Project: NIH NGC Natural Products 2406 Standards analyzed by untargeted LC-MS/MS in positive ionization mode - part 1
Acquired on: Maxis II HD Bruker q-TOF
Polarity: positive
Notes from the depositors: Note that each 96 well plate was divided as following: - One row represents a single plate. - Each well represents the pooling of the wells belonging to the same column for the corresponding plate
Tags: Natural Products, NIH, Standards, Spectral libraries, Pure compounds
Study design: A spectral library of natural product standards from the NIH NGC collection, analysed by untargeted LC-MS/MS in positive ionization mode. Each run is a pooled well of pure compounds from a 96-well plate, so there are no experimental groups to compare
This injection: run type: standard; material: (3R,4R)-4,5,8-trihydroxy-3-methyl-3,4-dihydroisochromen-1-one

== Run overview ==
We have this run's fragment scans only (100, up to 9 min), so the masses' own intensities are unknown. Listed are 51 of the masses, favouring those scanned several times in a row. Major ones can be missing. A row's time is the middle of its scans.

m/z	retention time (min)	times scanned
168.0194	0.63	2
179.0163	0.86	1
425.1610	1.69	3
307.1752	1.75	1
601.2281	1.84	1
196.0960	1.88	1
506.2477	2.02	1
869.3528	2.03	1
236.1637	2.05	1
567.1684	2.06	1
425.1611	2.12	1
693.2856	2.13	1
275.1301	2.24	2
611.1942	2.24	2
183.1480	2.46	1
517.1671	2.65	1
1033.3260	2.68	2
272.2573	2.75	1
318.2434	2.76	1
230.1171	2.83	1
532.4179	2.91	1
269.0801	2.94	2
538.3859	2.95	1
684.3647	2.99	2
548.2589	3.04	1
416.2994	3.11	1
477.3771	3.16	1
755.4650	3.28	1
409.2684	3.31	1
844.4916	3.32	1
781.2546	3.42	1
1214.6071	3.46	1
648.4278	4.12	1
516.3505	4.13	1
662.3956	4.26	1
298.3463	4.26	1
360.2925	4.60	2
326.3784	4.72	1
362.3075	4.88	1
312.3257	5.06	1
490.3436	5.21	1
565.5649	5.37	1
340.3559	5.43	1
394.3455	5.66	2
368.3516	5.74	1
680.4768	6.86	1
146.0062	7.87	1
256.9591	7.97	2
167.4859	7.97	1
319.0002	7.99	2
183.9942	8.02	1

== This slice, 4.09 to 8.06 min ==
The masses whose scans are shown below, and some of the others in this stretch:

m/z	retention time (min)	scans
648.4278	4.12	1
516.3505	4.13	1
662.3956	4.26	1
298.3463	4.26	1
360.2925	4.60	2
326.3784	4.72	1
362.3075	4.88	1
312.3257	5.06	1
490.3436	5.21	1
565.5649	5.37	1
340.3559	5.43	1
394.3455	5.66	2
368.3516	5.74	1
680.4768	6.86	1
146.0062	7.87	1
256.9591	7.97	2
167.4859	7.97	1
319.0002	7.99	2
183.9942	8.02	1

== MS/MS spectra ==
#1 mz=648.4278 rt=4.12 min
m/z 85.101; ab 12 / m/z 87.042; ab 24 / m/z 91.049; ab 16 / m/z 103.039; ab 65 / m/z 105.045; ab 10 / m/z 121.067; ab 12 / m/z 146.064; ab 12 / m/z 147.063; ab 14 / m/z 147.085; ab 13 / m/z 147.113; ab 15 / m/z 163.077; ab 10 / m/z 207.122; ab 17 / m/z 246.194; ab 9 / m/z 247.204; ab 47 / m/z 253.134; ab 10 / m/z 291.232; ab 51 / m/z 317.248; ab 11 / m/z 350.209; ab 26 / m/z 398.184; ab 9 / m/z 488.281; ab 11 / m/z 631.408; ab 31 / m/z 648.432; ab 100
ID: Best ion formula, uncertain: C33H62NO11+. (p = 0.75).
Possible structures for C33H58O11 [M+NH4]+ (probability):
- CCCCCCCCCc1ccc(OCCOCCOCCOCCOCCOCCOCCOCCOCC(=O)O)cc1 (in silico), p=12%
- something else, p=88%
Assigned peaks:
- 85.101 C6H13+
- 103.039 C4H7O3+
- 163.077 C10H11O2+
- 207.122 C9H19O5+
- 247.204 C17H27O+
- 291.232 C19H31O2+
- 317.248 C21H33O2+
- 488.281 C24H42NO9+
- 631.408 C33H59O11+ (NH3 lost)
- 648.432 precursor

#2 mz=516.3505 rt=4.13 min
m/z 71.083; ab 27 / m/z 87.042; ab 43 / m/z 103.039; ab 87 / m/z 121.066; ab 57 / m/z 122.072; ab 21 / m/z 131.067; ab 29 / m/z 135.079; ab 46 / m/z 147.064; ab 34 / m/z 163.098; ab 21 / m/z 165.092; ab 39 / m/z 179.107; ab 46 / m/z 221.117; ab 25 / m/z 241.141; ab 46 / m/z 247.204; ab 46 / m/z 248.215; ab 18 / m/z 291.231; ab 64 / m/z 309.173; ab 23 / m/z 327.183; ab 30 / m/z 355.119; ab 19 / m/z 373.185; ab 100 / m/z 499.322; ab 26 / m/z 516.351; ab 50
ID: Tentatively CCCCCCCCCc1ccc(OCCOCCOCCOCCOCCOCC(=O)O)cc1 or a related isomer (C27H46O8, [M+NH4]+). This scan alone may not settle the call. (p = 0.51).
Possible structures for C27H46O8 [M+NH4]+ (probability):
- CCCCCCCCCc1ccc(OCCOCCOCCOCCOCCOCC(=O)O)cc1, p=34%
- CCC(C)CCC(CC)c1ccc(OCCOCCOCCOCCOCCOCC(=O)O)cc1, p=7%
- something else, p=59%
Assigned peaks:
- 87.042 C4H7O2+
- 103.039 C4H7O3+
- 121.066 C8H9O+
- 147.064 C6H11O4+
- 163.098 C7H15O4+
- 165.092 C10H13O2+
- 179.107 C11H15O2+
- 221.117 C13H17O3+
- 241.141 C13H21O4+
- 247.204 C17H27O+
- 291.231 C19H31O2+
- 327.183 C17H27O6+
- 373.185 C18H29O8+
- 499.322 C27H47O8+ (NH3 lost)
- 516.351 precursor

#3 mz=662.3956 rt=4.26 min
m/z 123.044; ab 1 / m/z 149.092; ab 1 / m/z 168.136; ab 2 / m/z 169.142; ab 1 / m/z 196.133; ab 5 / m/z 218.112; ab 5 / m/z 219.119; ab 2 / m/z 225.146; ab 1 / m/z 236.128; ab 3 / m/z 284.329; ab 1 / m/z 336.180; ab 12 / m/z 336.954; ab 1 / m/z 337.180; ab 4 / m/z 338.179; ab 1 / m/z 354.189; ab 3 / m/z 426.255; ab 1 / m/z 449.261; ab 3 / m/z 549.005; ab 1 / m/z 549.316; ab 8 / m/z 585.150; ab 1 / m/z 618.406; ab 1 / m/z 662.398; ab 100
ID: Enniatin B, CC(C)C1OC(=O)C(C(C)C)N(C)C(=O)C(C(C)C)OC(=O)C(C(C)C)N(C)C(=O)C(C(C)C)OC(=O)C(C(C)C)N(C)C1=O or a close isomer (C33H57N3O9, [M+Na]+). (p = 0.95).
Possible structures for C33H57N3O9 [M+Na]+ (probability):
- Enniatin B, CC(C)C1OC(=O)C(C(C)C)N(C)C(=O)C(C(C)C)OC(=O)C(C(C)C)N(C)C(=O)C(C(C)C)OC(=O)C(C(C)C)N(C)C1=O, p=30%
- something else, p=70%
Assigned peaks:
- 168.136 C8H19NNaO+
- 196.133 C11H18NO2+
- 219.119 C17H15+
- 284.329 C19H42N+
- 618.406 C32H57N3NaO7+ (CO2 lost)
- 662.398 precursor

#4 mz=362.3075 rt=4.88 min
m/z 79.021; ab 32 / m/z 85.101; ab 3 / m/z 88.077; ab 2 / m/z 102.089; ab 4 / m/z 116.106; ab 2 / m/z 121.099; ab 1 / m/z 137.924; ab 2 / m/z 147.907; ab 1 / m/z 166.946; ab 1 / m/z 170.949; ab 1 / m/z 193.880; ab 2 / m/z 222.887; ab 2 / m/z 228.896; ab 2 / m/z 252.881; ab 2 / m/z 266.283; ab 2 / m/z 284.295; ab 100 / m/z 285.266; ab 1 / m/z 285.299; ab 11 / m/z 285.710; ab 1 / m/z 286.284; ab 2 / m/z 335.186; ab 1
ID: Best ion formula, uncertain: C23H40NO2+. This scan alone may not settle the call.

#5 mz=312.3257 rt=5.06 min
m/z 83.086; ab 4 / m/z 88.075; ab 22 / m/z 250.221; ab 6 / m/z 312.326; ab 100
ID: Best ion formula, uncertain: C20H42NO+. (p = 0.90).
Assigned peaks:
- 83.086 C6H11+
- 88.075 C4H10NO+
- 312.326 precursor

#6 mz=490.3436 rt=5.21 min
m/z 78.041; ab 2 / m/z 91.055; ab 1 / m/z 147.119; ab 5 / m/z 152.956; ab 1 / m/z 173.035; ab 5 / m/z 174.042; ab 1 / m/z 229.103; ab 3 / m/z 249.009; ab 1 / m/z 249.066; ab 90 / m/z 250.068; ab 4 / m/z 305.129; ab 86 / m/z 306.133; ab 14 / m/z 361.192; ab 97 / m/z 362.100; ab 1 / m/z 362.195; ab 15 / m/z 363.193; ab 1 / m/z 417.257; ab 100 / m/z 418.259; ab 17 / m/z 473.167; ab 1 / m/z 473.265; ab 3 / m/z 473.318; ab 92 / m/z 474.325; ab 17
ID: Best ion formula, uncertain: C29H49NO3P+. (p = 0.78). Class: Benzene and substituted derivatives.
Assigned peaks:
- 173.035 C7H10O3P+
- 249.066 C13H14O3P+
- 305.129 C17H22O3P+
- 361.192 C21H30O3P+
- 417.257 C25H38O3P+ (C4H11N lost)
- 473.318 C29H46O3P+ (NH3 lost)

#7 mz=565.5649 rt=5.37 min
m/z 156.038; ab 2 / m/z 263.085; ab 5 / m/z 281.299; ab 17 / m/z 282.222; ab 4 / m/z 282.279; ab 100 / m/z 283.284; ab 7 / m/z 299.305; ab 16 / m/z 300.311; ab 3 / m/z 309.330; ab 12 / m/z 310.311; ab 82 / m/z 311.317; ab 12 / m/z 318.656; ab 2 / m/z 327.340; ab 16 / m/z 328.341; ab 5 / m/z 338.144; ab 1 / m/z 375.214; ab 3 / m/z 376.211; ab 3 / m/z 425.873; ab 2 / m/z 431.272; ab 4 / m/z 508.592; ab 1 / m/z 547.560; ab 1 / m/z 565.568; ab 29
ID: Likely N-[2-(hexadecanoylamino)ethyl]octadecanamide, CCCCCCCCCCCCCCCCCC(=O)NCCNC(=O)CCCCCCCCCCCCCCC or a close isomer (C36H72N2O2, [M+H]+). (p = 0.73).
Assigned peaks:
- 282.279 C18H36NO+
- 299.305 C18H39N2O+
- 309.330 C20H41N2+
- 310.311 C20H40NO+
- 327.340 C20H43N2O+
- 565.568 precursor

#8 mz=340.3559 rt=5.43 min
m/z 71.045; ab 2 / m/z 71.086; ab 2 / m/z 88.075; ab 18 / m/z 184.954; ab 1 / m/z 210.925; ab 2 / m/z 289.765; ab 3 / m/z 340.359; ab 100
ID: C22H46NO+; most likely C22H45NO as [M+H]+. No structure assigned. This scan alone may not settle the call. (p = 0.86).
Possible structures for C22H45NO [M+H]+ (probability):
- N-octadecylbutanamide, CCCCCCCCCCCCCCCCCCNC(=O)CCC, p=38%
- 2-methyl-N-octadecylpropanamide, CCCCCCCCCCCCCCCCCCNC(=O)C(C)C, p=4%
- something else, p=58%
Assigned peaks:
- 71.086 C5H11+
- 88.075 C4H10NO+
- 340.359 precursor

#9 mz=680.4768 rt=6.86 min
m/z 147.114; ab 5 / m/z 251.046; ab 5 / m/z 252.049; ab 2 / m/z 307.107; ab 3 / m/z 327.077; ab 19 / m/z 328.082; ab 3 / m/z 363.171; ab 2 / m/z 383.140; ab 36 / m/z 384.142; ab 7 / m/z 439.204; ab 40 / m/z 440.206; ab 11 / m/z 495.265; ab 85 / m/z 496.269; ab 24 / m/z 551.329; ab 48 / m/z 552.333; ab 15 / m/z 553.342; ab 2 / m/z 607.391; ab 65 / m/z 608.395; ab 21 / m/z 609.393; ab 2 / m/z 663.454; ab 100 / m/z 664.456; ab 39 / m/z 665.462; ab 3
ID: Composition C42H67NO4P+; not identified further. (p = 0.94). Class: Organic phosphoric acids and derivatives.
Assigned peaks:
- 383.140 C22H24O4P+
- 439.204 C26H32O4P+
- 495.265 C30H40O4P+
- 551.329 C34H48O4P+
- 607.391 C38H56O4P+ (C4H11N lost)
- 663.454 C42H64O4P+ (NH3 lost)

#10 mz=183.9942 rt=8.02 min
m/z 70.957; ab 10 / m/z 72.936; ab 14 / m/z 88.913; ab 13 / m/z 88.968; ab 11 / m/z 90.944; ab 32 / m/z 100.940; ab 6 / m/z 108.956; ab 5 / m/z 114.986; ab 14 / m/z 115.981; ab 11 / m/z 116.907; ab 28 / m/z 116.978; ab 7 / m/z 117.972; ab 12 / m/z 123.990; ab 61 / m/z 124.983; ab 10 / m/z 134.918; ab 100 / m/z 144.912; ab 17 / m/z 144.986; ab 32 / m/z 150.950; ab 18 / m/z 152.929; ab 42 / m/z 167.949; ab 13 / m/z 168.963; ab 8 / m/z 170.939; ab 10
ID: Likely inorganic or metal-containing ion. (p = 0.80)

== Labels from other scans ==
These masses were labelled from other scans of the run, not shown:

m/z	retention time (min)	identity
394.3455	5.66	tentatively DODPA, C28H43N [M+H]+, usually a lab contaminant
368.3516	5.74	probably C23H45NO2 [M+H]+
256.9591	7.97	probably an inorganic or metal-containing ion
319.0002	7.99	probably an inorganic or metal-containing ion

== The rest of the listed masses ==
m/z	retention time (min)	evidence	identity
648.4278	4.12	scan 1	tentatively C33H62NO11+
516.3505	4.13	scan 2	tentatively CCCCCCCCCc1ccc(OCCOCCOCCOCCOCCOCC(=O)O)cc1 or an isomer, C27H46O8 [M+NH4]+, usually a lab contaminant
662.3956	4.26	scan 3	Enniatin B or an isomer, C33H57N3O9 [M+Na]+
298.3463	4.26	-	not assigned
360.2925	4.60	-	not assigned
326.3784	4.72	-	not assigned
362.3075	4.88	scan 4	tentatively C23H40NO2+
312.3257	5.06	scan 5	tentatively C20H42NO+
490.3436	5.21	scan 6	tentatively C29H49NO3P+
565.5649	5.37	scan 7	likely N-[2-(hexadecanoylamino)ethyl]octadecanamide or an isomer, C36H72N2O2 [M+H]+, usually a lab contaminant
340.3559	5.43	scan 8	probably C22H45NO [M+H]+
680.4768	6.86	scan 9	C42H67NO4P+
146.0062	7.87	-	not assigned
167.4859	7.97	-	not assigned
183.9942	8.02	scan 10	probably an inorganic or metal-containing ion